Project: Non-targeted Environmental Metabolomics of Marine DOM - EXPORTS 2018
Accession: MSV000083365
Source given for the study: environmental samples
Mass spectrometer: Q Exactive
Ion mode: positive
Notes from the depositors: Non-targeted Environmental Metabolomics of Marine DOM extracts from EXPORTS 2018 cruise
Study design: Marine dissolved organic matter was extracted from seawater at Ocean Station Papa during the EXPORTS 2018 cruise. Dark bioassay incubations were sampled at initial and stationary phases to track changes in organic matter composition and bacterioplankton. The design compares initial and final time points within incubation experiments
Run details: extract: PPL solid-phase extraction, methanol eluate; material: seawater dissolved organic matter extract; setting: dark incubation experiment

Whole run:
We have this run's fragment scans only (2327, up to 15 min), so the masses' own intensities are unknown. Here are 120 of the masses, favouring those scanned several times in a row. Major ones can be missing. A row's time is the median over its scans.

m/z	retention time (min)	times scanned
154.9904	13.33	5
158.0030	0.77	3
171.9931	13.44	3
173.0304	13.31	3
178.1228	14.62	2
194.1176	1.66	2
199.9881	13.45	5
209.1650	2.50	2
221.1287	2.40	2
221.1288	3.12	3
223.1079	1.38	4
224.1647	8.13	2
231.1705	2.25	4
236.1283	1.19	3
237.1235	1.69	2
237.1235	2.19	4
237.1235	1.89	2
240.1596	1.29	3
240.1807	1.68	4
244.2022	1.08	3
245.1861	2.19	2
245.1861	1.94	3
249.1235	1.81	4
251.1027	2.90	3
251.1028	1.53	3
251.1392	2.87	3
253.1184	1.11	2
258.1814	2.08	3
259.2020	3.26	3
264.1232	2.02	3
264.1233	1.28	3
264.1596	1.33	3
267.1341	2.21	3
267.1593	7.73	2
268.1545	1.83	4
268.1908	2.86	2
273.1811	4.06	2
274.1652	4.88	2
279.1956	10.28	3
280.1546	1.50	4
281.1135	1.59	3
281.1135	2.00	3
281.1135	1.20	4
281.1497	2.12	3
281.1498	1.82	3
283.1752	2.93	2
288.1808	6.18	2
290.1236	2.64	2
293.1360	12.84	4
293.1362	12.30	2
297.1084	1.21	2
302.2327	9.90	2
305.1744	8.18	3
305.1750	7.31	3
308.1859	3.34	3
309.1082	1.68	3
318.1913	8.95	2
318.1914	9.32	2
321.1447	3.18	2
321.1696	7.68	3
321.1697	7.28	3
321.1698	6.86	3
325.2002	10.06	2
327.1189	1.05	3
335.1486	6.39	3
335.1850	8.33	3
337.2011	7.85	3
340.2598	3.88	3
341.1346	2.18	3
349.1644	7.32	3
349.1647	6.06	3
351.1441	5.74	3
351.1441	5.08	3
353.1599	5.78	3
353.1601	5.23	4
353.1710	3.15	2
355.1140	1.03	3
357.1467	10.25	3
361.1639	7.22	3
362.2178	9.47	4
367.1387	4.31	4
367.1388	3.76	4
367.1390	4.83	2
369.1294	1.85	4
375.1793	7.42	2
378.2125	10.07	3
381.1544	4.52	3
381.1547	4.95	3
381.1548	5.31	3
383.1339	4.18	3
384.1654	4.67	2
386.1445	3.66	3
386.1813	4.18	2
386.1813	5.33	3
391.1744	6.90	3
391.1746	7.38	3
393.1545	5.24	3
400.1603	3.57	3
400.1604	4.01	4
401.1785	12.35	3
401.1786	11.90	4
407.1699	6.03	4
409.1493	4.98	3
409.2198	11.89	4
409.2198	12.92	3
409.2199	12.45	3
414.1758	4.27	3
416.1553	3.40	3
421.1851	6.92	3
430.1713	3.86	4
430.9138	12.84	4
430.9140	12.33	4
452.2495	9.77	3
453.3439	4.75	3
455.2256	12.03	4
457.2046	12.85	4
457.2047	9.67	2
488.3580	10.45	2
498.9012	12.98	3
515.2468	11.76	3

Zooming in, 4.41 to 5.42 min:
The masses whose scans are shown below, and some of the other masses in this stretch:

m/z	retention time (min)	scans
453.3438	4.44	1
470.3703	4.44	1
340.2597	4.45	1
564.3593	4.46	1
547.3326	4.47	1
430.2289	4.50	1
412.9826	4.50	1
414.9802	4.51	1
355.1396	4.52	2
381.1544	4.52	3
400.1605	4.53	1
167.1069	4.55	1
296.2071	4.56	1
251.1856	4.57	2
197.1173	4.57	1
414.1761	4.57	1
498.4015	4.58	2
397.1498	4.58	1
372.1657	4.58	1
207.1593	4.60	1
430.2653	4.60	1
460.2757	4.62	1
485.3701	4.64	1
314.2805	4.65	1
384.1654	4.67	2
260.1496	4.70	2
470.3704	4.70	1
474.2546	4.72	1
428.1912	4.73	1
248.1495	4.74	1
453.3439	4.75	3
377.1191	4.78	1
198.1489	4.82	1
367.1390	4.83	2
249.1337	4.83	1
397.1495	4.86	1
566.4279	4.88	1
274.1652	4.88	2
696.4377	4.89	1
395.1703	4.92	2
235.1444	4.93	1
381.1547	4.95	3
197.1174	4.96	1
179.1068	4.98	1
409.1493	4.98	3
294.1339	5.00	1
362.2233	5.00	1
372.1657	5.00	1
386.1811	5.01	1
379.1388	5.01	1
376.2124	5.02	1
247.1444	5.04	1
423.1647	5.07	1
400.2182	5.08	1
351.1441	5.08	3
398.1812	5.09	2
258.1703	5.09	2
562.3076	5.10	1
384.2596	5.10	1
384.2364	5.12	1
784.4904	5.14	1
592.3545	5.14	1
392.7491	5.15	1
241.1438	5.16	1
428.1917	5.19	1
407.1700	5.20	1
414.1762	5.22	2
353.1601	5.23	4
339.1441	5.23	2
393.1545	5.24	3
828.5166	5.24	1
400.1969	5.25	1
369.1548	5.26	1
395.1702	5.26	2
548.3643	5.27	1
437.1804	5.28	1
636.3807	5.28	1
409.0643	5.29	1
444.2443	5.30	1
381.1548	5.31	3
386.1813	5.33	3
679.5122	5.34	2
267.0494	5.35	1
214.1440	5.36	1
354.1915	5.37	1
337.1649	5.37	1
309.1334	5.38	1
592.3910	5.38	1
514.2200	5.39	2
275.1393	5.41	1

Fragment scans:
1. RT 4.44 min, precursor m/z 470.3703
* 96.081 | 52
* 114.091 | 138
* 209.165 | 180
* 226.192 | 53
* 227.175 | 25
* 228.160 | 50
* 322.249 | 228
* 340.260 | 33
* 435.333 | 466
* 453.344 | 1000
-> Tentatively O=C1CCCCCNC(=O)CCCCCNC(=O)CCCCCNC(=O)CCCCCN1 (C24H44N4O4, [M+NH4]+). Estimated probability 0.63. Likely class: Lactams.
Possible structures for C24H44N4O4 [M+NH4]+ (probability):
  0.63 O=C1CCCCCNC(=O)CCCCCNC(=O)CCCCCNC(=O)CCCCCN1
  0.37 none of these
Peaks:
  96.081 = C6H10N+
  114.091 = C6H12NO+
  209.165 = C12H21N2O+
  226.192 = C12H24N3O+
  228.160 = C12H22NO3+
  322.249 = C18H32N3O2+
  435.333 = C24H43N4O3+ loss of H2O + NH3
  453.344 = C24H45N4O4+ loss of NH3

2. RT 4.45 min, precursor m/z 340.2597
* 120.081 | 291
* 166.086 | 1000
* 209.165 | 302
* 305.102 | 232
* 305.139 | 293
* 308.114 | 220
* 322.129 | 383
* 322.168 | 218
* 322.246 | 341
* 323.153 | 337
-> Composition C18H34N3O3+; not identified further. This scan alone may not settle the call.

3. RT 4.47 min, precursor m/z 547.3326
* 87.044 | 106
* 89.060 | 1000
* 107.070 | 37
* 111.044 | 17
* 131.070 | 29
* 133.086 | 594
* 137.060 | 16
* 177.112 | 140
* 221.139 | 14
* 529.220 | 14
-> [M+H]+ of C24H50O13, probably dodecaethylene glycol, OCCOCCOCCOCCOCCOCCOCCOCCOCCOCCOCCOCCO. Estimated probability 0.84. Likely class: Organooxygen compounds.
Possible structures for C24H50O13 [M+H]+ (probability):
  0.84 dodecaethylene glycol, OCCOCCOCCOCCOCCOCCOCCOCCOCCOCCOCCOCCO
  0.16 none of these
Peaks:
  87.044 = C4H7O2+
  89.060 = C4H9O2+ from *CCOCCO
  133.086 = C6H13O3+ from *CCOCCOCCO
  177.112 = C8H17O4+ from *CCOCCOCCOCCO

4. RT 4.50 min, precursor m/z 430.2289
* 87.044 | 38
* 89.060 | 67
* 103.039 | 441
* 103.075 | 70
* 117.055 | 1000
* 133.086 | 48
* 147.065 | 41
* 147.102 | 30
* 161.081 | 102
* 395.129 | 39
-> [M+NH4]+ of C17H32O11, probably COC(=O)COCCOCCOCCOCCOCCOCCOCC(=O)O. Estimated probability 0.74. Likely class: Carboxylic acids and derivatives.
Possible structures for C17H32O11 [M+NH4]+ (probability):
  0.74 COC(=O)COCCOCCOCCOCCOCCOCCOCC(=O)O
  0.26 none of these
Peaks:
  89.060 = C4H9O2+
  103.039 = C4H7O3+
  103.075 = C5H11O2+
  117.055 = C5H9O3+ from *CCOCC(=O)OC
  133.086 = C6H13O3+
  147.065 = C6H11O4+
  161.081 = C7H13O4+ from *CCOCCOCC(=O)OC

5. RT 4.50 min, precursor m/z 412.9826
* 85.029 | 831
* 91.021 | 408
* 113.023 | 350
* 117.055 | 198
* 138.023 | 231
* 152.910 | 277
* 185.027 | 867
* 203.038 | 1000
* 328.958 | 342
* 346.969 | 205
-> Reads as metal adduct ion. Estimated probability 0.55.

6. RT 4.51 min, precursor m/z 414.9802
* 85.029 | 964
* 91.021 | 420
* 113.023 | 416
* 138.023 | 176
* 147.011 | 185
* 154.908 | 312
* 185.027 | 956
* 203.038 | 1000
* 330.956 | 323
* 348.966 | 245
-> Small ions: 113.023 C5H5O3+, 85.029 C4H5O2+. Formula candidates: C15H13O8P2S+, score 0.19.

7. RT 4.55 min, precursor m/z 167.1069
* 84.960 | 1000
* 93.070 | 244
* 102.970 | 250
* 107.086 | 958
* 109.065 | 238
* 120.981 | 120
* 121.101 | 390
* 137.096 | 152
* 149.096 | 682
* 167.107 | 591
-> Composition C10H15O2+; not identified further. Estimated probability 1.00.
Peaks:
  93.070 = C7H9+ loss of C3H6O2
  107.086 = C8H11+ loss of C2H4O2
  109.065 = C7H9O+ loss of C3H6O
  121.101 = C9H13+ loss of CH2O2
  137.096 = C9H13O+ loss of CH2O
  149.096 = C10H13O+ loss of H2O
  167.107 = C10H15O2+ precursor

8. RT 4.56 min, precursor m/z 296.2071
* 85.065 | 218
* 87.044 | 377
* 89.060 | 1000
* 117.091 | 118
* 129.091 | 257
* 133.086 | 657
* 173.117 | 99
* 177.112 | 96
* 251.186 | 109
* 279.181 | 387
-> Ion C13H30NO6+, likely [M+NH4]+ of C13H26O6; structure open. Estimated probability 0.97.
Possible structures for C13H26O6 [M+NH4]+ (probability):
  0.49 C=CCOCCOCCOCCOCCOCCO
  0.51 none of these
Peaks:
  85.065 = C5H9O+
  87.044 = C4H7O2+
  89.060 = C4H9O2+
  117.091 = C6H13O2+
  129.091 = C7H13O2+
  133.086 = C6H13O3+
  177.112 = C8H17O4+
  251.186 = C12H27O5+ loss of CH3NO
  279.181 = C13H27O6+ loss of NH3

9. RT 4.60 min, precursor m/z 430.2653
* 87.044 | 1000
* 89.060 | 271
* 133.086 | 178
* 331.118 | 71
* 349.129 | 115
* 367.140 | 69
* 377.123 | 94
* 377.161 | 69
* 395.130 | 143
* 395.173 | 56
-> Ion C18H40NO10+, likely [M+NH4]+ of C18H36O10; structure open. Estimated probability 0.96.
Peaks:
  87.044 = C4H7O2+
  89.060 = C4H9O2+
  133.086 = C6H13O3+

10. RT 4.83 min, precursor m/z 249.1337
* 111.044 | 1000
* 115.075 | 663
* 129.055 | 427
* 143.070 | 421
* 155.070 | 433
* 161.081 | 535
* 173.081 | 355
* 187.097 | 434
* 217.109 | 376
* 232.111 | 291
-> Ion C11H21O6+, likely [M+H]+ of C11H20O6; structure open. Estimated probability 0.96.
Possible structures for C11H20O6 [M+H]+ (probability):
  0.13 6-O-[2-(2-hydroxyethoxy)ethyl] 1-O-methyl hexanedioate, COC(=O)CCCCC(=O)OCCOCCO (in silico)
  0.04 O=C(O)CCCCCC(=O)OCCOCCO (in silico)
  0.83 none of these
Peaks:
  111.044 = C6H7O2+
  115.075 = C6H11O2+
  129.055 = C6H9O3+
  143.070 = C7H11O3+
  155.070 = C8H11O3+
  161.081 = C7H13O4+ loss of C4H8O2
  173.081 = C8H13O4+ loss of C3H8O2
  187.097 = C9H15O4+ loss of C2H6O2

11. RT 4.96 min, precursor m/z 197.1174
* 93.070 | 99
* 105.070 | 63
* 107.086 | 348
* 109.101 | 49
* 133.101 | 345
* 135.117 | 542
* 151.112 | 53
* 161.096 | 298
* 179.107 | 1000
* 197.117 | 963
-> Loliolide, C11H16O3, [M+H]+, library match (level 2). SMILES CC1(C)CC(O)CC2(C)OC(=O)C=C12. Belongs to Organoheterocyclic compounds > Benzofurans.
Peaks:
  93.070 = C7H9+
  105.070 = C8H9+ loss of C3H8O3
  107.086 = C8H11+ loss of C3H6O3
  109.101 = C8H13+ loss of C3H4O3
  133.101 = C10H13+ loss of CH2O2 + H2O
  135.117 = C10H15+ loss of CH2O3
  151.112 = C10H15O+ loss of CH2O2
  161.096 = C11H13O+ loss of 2 H2O
  179.107 = C11H15O2+ loss of H2O
  197.117 = C11H17O3+ precursor

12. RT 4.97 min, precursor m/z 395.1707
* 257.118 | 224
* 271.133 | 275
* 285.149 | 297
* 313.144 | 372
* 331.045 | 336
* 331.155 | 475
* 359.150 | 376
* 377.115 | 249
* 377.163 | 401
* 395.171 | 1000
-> Ion C20H27O8+, likely [M+H]+ of C20H26O8; structure open. Estimated probability 0.93. Likely class: Prenol lipids.
Peaks:
  257.118 = C16H17O3+
  271.133 = C17H19O3+
  285.149 = C18H21O3+
  313.144 = C19H21O4+
  331.155 = C19H23O5+ loss of CH2O2 + H2O
  359.150 = C20H23O6+ loss of 2 H2O
  395.171 = C20H27O8+ precursor

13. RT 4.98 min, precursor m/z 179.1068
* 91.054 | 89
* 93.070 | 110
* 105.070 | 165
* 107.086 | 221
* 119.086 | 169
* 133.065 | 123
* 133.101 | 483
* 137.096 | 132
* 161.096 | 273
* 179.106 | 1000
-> Appears at about the same time as scan 11, and the two masses fit one molecule, C11H16O3, as [M+H]+ there and [M+H-H2O]+ here. So this ion is probably C11H15O2+.
Peaks:
  91.054 = C7H7+ loss of C4H8O2
  93.070 = C7H9+ loss of C4H6O2
  105.070 = C8H9+ loss of C3H6O2
  107.086 = C8H11+ loss of C3H4O2
  119.086 = C9H11+ loss of C2H4O2
  133.065 = C9H9O+ loss of C2H6O
  133.101 = C10H13+ loss of CH2O2
  137.096 = C9H13O+ loss of C2H2O
  161.096 = C11H13O+ loss of H2O
  179.106 = C11H15O2+ precursor

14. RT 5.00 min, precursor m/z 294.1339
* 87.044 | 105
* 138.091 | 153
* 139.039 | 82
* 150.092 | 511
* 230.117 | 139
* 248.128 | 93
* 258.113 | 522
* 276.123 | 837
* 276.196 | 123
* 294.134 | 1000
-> Ion C15H20NO5+, likely [M+H]+ of C15H19NO5; structure open. Estimated probability 0.82.
Peaks:
  87.044 = C4H7O2+
  138.091 = C8H12NO+
  139.039 = C7H7O3+
  150.092 = C9H12NO+
  230.117 = C14H16NO2+ loss of CH2O2 + H2O
  248.128 = C14H18NO3+ loss of CH2O2
  258.113 = C15H16NO3+ loss of 2 H2O
  276.123 = C15H18NO4+ loss of H2O
  294.134 = C15H20NO5+ precursor

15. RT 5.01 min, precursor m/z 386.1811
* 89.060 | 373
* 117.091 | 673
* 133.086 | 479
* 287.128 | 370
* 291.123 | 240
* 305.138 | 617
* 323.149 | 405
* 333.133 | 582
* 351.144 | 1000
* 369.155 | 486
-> Ion C18H28NO8+, likely [M+NH4]+ of C18H24O8; structure open. Estimated probability 0.96.
Peaks:
  89.060 = C4H9O2+
  117.091 = C6H13O2+
  133.086 = C6H13O3+
  287.128 = C17H19O4+
  291.123 = C16H19O5+
  305.138 = C17H21O5+
  323.149 = C17H23O6+ loss of CH5NO2
  333.133 = C18H21O6+ loss of 2 H2O + NH3
  351.144 = C18H23O7+ loss of H2O + NH3
  369.155 = C18H25O8+ loss of NH3

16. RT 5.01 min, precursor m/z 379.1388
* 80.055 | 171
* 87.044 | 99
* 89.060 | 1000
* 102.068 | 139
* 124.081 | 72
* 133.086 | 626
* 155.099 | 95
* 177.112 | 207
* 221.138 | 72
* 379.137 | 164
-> Composition C19H23O8+; not identified further. Estimated probability 0.97.
Peaks:
  87.044 = C4H7O2+
  89.060 = C4H9O2+
  133.086 = C6H13O3+
  177.112 = C8H17O4+
  379.137 = C19H23O8+ precursor

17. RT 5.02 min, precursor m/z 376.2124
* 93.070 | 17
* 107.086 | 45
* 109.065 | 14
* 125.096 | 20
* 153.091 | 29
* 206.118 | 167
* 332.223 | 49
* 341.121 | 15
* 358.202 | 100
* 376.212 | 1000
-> Ion C21H30NO5+, likely [M+H]+ of C21H29NO5; structure open. Estimated probability 0.75.
Peaks:
  93.070 = C7H9+
  107.086 = C8H11+
  109.065 = C7H9O+
  125.096 = C8H13O+
  153.091 = C9H13O2+
  206.118 = C12H16NO2+
  332.223 = C20H30NO3+ loss of CO2
  358.202 = C21H28NO4+ loss of H2O
  376.212 = C21H30NO5+ precursor

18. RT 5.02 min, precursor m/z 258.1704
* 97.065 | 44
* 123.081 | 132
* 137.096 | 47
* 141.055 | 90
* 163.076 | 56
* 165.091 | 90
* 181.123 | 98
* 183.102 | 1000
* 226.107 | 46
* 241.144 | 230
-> Composition C13H24NO4+; not identified further. Estimated probability 1.00.
Peaks:
  97.065 = C6H9O+
  137.096 = C9H13O+
  141.055 = C7H9O3+
  163.076 = C10H11O2+
  165.091 = C10H13O2+
  181.123 = C11H17O2+ loss of C2H7NO2
  183.102 = C10H15O3+ loss of C3H9NO
  241.144 = C13H21O4+ loss of NH3

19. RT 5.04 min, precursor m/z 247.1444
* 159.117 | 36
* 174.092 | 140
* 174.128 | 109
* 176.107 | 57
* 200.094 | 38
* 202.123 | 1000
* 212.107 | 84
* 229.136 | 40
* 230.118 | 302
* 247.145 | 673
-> Composition C14H19N2O2+; not identified further. Estimated probability 1.00.
Peaks:
  174.092 = C11H12NO+ loss of C3H7NO
  174.128 = C12H16N+ loss of C2H3NO2
  176.107 = C11H14NO+ loss of C3H5NO
  202.123 = C13H16NO+ loss of CH3NO
  212.107 = C14H14NO+ loss of H2O + NH3
  230.118 = C14H16NO2+ loss of NH3
  247.145 = C14H19N2O2+ precursor

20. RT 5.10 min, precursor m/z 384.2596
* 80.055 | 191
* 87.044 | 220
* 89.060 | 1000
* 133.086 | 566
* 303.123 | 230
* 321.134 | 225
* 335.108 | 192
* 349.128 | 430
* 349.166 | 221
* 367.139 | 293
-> Best ion formula, uncertain: C17H38NO8+. The call may need more than this one scan. Some main peaks are unassigned, so the spectrum may be mixed.

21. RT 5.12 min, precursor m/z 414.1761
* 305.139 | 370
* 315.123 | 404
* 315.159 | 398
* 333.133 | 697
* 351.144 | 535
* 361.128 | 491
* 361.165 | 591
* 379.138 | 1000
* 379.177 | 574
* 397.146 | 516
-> Ion C19H28NO9+, likely [M+NH4]+ of C19H24O9; structure open. Estimated probability 0.97.
Peaks:
  305.139 = C17H21O5+
  315.123 = C18H19O5+
  333.133 = C18H21O6+
  351.144 = C18H23O7+ loss of CH5NO2
  361.128 = C19H21O7+ loss of 2 H2O + NH3
  379.138 = C19H23O8+ loss of H2O + NH3

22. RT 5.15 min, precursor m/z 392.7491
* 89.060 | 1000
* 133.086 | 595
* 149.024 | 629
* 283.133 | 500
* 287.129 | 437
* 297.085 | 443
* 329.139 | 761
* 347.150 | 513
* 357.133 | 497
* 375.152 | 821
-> Small ions: 133.086 C6H13O3+, 89.060 C4H9O2+. Possible markers: 133.086 (polyethylene glycol unit), 89.060 (polyethylene glycol unit).

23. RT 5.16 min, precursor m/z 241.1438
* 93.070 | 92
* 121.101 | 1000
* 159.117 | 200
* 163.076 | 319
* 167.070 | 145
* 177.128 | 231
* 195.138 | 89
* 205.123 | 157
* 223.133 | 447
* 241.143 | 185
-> Composition C13H21O4+; not identified further. Estimated probability 1.00.
Peaks:
  93.070 = C7H9+
  121.101 = C9H13+
  159.117 = C12H15+
  163.076 = C10H11O2+
  167.070 = C9H11O3+ loss of C4H10O
  177.128 = C12H17O+ loss of CH2O2 + H2O
  195.138 = C12H19O2+ loss of CH2O2
  205.123 = C13H17O2+ loss of 2 H2O
  223.133 = C13H19O3+ loss of H2O
  241.143 = C13H21O4+ precursor

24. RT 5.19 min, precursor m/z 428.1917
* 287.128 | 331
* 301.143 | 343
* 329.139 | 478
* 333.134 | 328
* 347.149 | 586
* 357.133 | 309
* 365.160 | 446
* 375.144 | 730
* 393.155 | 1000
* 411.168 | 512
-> Ion C20H30NO9+, likely [M+NH4]+ of C20H26O9; structure open. Estimated probability 0.97.
Peaks:
  287.128 = C17H19O4+
  301.143 = C18H21O4+
  329.139 = C19H21O5+
  333.134 = C18H21O6+
  347.149 = C19H23O6+
  357.133 = C20H21O6+
  365.160 = C19H25O7+ loss of CH5NO2
  375.144 = C20H23O7+ loss of 2 H2O + NH3
  393.155 = C20H25O8+ loss of H2O + NH3

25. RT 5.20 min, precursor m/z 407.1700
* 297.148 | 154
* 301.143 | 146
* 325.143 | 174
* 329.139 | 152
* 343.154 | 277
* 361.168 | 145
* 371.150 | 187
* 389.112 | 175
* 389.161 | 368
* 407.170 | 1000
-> Ion C21H27O8+, likely [M+H]+ of C21H26O8; structure open. Estimated probability 0.83.
Peaks:
  297.148 = C19H21O3+
  301.143 = C18H21O4+
  325.143 = C20H21O4+
  329.139 = C19H21O5+ loss of C2H6O3
  343.154 = C20H23O5+ loss of CH2O2 + H2O
  371.150 = C21H23O6+ loss of 2 H2O
  389.161 = C21H25O7+ loss of H2O
  407.170 = C21H27O8+ precursor

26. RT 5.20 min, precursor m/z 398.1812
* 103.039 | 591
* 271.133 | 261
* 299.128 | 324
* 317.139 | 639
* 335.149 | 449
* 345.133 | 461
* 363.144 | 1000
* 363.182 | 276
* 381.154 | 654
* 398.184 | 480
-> Ion C19H28NO8+, likely [M+NH4]+ of C19H24O8; structure open. Estimated probability 0.95.
Peaks:
  103.039 = C4H7O3+
  271.133 = C17H19O3+
  299.128 = C18H19O4+
  317.139 = C18H21O5+
  335.149 = C18H23O6+ loss of CH5NO2
  345.133 = C19H21O6+ loss of 2 H2O + NH3
  363.144 = C19H23O7+ loss of H2O + NH3
  381.154 = C19H25O8+ loss of NH3
  398.184 = C19H28NO8+ precursor

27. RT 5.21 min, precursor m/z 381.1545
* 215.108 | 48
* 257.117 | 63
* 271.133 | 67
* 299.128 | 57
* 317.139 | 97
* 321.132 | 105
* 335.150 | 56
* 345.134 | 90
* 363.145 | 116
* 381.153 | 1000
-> Ion C19H25O8+, likely [M+H]+ of C19H24O8; structure open. Estimated probability 0.92.
Possible structures for C19H24O8 [M+H]+ (probability):
  0.06 Cedronolactone E, CC1C(O)C2=C3C(C)(CC4OC(=O)C(O)C1C34CO)C1OC(=O)CC1(C)O2
  0.05 CC(C)c1oc(=O)cc2c1C(O)C1OC(=O)C3(C)C(O)C(O)C(O)C2(C)C13 (in silico)
  0.89 none of these
Peaks:
  215.108 = C14H15O2+
  257.117 = C16H17O3+
  271.133 = C17H19O3+
  299.128 = C18H19O4+
  317.139 = C18H21O5+ loss of CH2O2 + H2O
  335.150 = C18H23O6+ loss of CH2O2
  345.134 = C19H21O6+ loss of 2 H2O
  363.145 = C19H23O7+ loss of H2O
  381.153 = C19H25O8+ precursor

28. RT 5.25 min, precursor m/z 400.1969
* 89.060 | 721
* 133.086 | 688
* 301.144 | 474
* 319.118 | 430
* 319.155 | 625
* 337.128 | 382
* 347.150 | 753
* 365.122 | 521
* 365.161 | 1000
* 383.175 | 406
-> Composition C19H30NO8+; not identified further. Estimated probability 1.00.
Peaks:
  89.060 = C4H9O2+
  133.086 = C6H13O3+
  301.144 = C18H21O4+
  319.118 = C17H19O6+
  319.155 = C18H23O5+
  337.128 = C17H21O7+
  347.150 = C19H23O6+ loss of 2 H2O + NH3
  365.161 = C19H25O7+ loss of H2O + NH3

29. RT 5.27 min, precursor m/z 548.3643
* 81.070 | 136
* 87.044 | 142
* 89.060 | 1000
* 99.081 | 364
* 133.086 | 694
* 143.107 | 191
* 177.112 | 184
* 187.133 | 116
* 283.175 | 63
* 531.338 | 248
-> Ion C24H54NO12+, likely [M+NH4]+ of C24H50O12; structure open. Estimated probability 0.99. Likely class: Organooxygen compounds.
Peaks:
  81.070 = C6H9+
  87.044 = C4H7O2+
  89.060 = C4H9O2+
  99.081 = C6H11O+
  133.086 = C6H13O3+
  143.107 = C8H15O2+
  177.112 = C8H17O4+
  187.133 = C10H19O3+
  283.175 = C12H27O7+
  531.338 = C24H51O12+ loss of NH3

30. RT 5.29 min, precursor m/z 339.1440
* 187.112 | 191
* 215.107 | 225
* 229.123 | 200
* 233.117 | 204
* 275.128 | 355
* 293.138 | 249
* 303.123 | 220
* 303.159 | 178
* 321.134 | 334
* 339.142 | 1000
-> Ion C17H23O7+, likely [M+H]+ of C17H22O7; structure open. Estimated probability 0.96.
Peaks:
  187.112 = C13H15O+
  215.107 = C14H15O2+
  229.123 = C15H17O2+
  233.117 = C14H17O3+
  275.128 = C16H19O4+ loss of CH2O2 + H2O
  303.123 = C17H19O5+ loss of 2 H2O
  321.134 = C17H21O6+ loss of H2O
  339.142 = C17H23O7+ precursor

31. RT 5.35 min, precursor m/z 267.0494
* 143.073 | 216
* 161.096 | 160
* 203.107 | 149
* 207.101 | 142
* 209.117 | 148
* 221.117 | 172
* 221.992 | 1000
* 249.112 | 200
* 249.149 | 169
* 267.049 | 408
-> Ion C12H16BrN2+, likely [M+H]+ of C12H15BrN2; structure open.

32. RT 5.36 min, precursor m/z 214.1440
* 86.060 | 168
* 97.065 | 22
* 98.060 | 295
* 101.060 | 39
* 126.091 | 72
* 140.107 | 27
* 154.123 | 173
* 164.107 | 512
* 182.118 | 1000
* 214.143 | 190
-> Composition C11H20NO3+; not identified further. Estimated probability 1.00.
Peaks:
  86.060 = C4H8NO+
  98.060 = C5H8NO+
  126.091 = C7H12NO+ loss of C4H8O2
  154.123 = C9H16NO+ loss of C2H4O2
  164.107 = C10H14NO+
  182.118 = C10H16NO2+ loss of CH4O
  214.143 = C11H20NO3+ precursor

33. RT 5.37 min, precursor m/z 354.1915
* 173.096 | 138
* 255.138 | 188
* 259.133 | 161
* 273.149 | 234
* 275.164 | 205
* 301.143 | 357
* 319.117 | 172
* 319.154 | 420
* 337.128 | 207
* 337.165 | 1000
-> Composition C18H28NO6+; not identified further. Estimated probability 1.00.
Peaks:
  173.096 = C12H13O+
  255.138 = C17H19O2+
  259.133 = C16H19O3+
  273.149 = C17H21O3+
  275.164 = C17H23O3+ loss of CH5NO3
  301.143 = C18H21O4+ loss of 2 H2O + NH3
  319.154 = C18H23O5+ loss of H2O + NH3
  337.165 = C18H25O6+ loss of NH3

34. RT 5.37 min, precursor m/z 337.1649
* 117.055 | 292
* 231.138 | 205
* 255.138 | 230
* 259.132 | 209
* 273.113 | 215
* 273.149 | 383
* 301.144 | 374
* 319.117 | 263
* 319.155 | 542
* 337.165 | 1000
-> Composition C18H25O6+; not identified further. Estimated probability 1.00.
Peaks:
  117.055 = C5H9O3+
  231.138 = C15H19O2+
  255.138 = C17H19O2+
  259.132 = C16H19O3+ loss of C2H6O3
  273.113 = C16H17O4+
  273.149 = C17H21O3+ loss of CH2O2 + H2O
  301.144 = C18H21O4+ loss of 2 H2O
  319.155 = C18H23O5+ loss of H2O
  337.165 = C18H25O6+ precursor

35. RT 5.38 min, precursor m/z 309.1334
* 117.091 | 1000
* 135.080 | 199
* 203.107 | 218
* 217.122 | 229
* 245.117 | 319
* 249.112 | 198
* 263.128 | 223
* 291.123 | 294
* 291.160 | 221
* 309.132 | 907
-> Composition C16H21O6+; not identified further. Estimated probability 1.00.
Peaks:
  117.091 = C6H13O2+
  135.080 = C9H11O+
  203.107 = C13H15O2+
  217.122 = C14H17O2+ loss of C2H4O4
  245.117 = C15H17O3+ loss of CH2O2 + H2O
  249.112 = C14H17O4+ loss of C2H4O2
  263.128 = C15H19O4+ loss of CH2O2
  291.123 = C16H19O5+ loss of H2O
  309.132 = C16H21O6+ precursor

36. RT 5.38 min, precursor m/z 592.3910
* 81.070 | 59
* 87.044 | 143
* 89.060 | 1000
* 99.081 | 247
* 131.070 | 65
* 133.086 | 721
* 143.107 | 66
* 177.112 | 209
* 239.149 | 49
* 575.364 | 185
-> Ion C26H58NO13+, likely [M+NH4]+ of C26H54O13; structure open. Estimated probability 0.99. Likely class: Organooxygen compounds.
Peaks:
  81.070 = C6H9+
  87.044 = C4H7O2+
  89.060 = C4H9O2+
  99.081 = C6H11O+
  131.070 = C6H11O3+
  133.086 = C6H13O3+
  143.107 = C8H15O2+
  177.112 = C8H17O4+
  239.149 = C10H23O6+
  575.364 = C26H55O13+ loss of NH3

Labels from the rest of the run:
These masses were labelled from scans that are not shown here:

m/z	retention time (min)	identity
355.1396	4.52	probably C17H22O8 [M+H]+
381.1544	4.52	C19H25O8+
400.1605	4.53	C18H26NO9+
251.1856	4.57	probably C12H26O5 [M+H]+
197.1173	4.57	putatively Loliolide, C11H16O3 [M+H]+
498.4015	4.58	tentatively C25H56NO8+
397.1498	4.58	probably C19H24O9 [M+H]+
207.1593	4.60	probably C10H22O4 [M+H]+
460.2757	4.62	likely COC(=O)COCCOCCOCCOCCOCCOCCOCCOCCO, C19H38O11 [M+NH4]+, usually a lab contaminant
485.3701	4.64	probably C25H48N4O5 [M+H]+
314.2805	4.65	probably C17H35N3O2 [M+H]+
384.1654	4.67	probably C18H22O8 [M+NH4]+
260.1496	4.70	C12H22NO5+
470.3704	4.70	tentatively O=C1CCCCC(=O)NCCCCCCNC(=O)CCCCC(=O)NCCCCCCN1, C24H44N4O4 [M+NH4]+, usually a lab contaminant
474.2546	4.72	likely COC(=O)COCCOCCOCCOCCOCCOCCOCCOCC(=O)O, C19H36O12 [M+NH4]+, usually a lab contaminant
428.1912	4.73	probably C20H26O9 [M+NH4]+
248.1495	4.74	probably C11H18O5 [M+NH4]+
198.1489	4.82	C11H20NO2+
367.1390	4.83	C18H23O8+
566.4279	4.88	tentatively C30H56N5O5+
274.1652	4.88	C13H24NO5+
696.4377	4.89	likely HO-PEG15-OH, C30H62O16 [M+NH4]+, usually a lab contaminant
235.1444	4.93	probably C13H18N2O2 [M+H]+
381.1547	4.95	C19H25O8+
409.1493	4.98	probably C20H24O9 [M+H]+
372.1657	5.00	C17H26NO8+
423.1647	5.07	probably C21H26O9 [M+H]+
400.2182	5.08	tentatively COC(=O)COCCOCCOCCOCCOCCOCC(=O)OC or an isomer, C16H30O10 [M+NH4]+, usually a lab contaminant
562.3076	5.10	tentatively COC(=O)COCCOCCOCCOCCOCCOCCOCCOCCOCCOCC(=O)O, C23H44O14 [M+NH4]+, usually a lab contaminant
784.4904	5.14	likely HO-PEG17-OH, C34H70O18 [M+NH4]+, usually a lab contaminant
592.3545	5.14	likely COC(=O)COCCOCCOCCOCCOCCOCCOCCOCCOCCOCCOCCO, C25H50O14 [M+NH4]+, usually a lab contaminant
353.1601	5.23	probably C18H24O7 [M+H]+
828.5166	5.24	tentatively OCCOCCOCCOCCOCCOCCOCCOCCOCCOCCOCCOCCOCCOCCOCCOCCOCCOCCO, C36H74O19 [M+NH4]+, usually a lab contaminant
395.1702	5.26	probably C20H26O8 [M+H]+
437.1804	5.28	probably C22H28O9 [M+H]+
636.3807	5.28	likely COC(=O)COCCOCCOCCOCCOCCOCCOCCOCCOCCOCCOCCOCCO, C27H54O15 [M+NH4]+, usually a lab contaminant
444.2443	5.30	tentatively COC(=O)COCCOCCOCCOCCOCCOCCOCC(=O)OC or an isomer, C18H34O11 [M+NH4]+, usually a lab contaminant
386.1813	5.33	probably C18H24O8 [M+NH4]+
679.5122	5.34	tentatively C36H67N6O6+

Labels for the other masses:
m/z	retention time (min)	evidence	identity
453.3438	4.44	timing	probably [M+H]+ of the molecule that gives 470.3703 (tentatively O=C1CCCCCNC(=O)CCCCCNC(=O)CCCCCNC(=O)CCCCCN1), usually a lab contaminant
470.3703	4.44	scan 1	tentatively O=C1CCCCCNC(=O)CCCCCNC(=O)CCCCCNC(=O)CCCCCN1, C24H44N4O4 [M+NH4]+, usually a lab contaminant
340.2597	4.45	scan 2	probably C18H34N3O3+
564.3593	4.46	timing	probably [M+NH4]+ of the molecule that gives 547.3326 (likely dodecaethylene glycol), usually a lab contaminant
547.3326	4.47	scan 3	likely dodecaethylene glycol, C24H50O13 [M+H]+, usually a lab contaminant
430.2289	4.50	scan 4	likely COC(=O)COCCOCCOCCOCCOCCOCCOCC(=O)O, C17H32O11 [M+NH4]+, usually a lab contaminant
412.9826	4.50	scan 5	probably a metal adduct ion
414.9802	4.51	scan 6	no label
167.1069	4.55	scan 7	C10H15O2+
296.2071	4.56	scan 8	probably C13H26O6 [M+NH4]+
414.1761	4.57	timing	probably [M+NH4]+ of the molecule that gives 397.1498 (C19H24O9)
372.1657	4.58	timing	probably [M+NH4]+ of the molecule that gives 355.1396 (C17H22O8)
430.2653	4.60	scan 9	probably C18H36O10 [M+NH4]+
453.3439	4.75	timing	probably [M+H]+ of the molecule that gives 470.3704 (tentatively O=C1CCCCC(=O)NCCCCCCNC(=O)CCCCC(=O)NCCCCCCN1), usually a lab contaminant
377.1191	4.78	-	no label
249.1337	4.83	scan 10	probably C11H20O6 [M+H]+
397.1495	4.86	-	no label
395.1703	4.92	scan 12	probably C20H26O8 [M+H]+
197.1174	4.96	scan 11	putatively Loliolide, C11H16O3 [M+H]+
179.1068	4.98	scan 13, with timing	probably [M+H-H2O]+ of the molecule that gives 197.1174 (putatively Loliolide)
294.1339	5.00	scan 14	probably C15H19NO5 [M+H]+
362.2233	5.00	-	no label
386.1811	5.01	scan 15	probably C18H24O8 [M+NH4]+
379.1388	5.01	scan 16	C19H23O8+
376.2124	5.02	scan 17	probably C21H29NO5 [M+H]+
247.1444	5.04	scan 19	C14H19N2O2+
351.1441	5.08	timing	probably [M+H-H2O]+ of the molecule that gives 386.1811 (C18H24O8)
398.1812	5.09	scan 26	probably C19H24O8 [M+NH4]+
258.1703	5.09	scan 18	C13H24NO4+
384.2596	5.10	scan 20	tentatively C17H38NO8+ (the spectrum may be mixed)
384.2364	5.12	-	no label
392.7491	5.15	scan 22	no label
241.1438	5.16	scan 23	C13H21O4+
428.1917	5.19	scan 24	probably C20H26O9 [M+NH4]+
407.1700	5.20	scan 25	probably C21H26O8 [M+H]+
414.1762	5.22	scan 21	probably C19H24O9 [M+NH4]+
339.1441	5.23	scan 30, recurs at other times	probably C17H22O7 [M+H]+ (perhaps background, or a peak's tail)
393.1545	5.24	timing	probably [M+H-H2O]+ of the molecule that gives 428.1917 (C20H26O9)
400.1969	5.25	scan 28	C19H30NO8+
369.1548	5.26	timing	probably [M+H]+ of the molecule that gives 386.1813 (C18H24O8)
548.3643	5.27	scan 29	probably C24H50O12 [M+NH4]+
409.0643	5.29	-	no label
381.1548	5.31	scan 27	probably C19H24O8 [M+H]+
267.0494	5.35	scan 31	probably C12H15BrN2 [M+H]+
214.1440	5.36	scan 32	C11H20NO3+
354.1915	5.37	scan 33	C18H28NO6+
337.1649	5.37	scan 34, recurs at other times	C18H25O6+ (perhaps background, or a peak's tail)
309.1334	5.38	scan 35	C16H21O6+
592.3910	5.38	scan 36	probably C26H54O13 [M+NH4]+
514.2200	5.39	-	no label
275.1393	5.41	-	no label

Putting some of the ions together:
- At 4.44 min, 2 masses probably come from one molecule, tentatively O=C1CCCCCNC(=O)CCCCCNC(=O)CCCCCNC(=O)CCCCCN1 (C24H44N4O4), usually a lab contaminant: 470.3703 [M+NH4]+ and 453.3438 [M+H]+.
- At 4.47 min, 2 masses probably come from one molecule, likely dodecaethylene glycol (C24H50O13), usually a lab contaminant: 547.3326 [M+H]+ and 564.3593 [M+NH4]+.
- At 4.52 min, 2 masses probably come from one molecule, C17H22O8: 355.1396 [M+H]+ and 372.1657 [M+NH4]+.
- At 4.58 min, 2 masses probably come from one molecule, C19H24O9: 397.1498 [M+H]+ and 414.1761 [M+NH4]+.
- At 4.70 min, 2 masses probably come from one molecule, tentatively O=C1CCCCC(=O)NCCCCCCNC(=O)CCCCC(=O)NCCCCCCN1 (C24H44N4O4), usually a lab contaminant: 470.3704 [M+NH4]+ and 453.3439 [M+H]+.
- At 4.96 min, 2 masses probably come from one molecule, putatively Loliolide (C11H16O3): 197.1174 [M+H]+ and 179.1068 [M+H-H2O]+.
- At 5.01 min, 2 masses probably come from one molecule, C18H24O8: 386.1811 [M+NH4]+ and 351.1441 [M+H-H2O]+.
- At 5.19 min, 2 masses probably come from one molecule, C20H26O9: 428.1917 [M+NH4]+ and 393.1545 [M+H-H2O]+.
- At 5.33 min, 2 masses probably come from one molecule, C18H24O8: 386.1813 [M+NH4]+ and 369.1548 [M+H]+.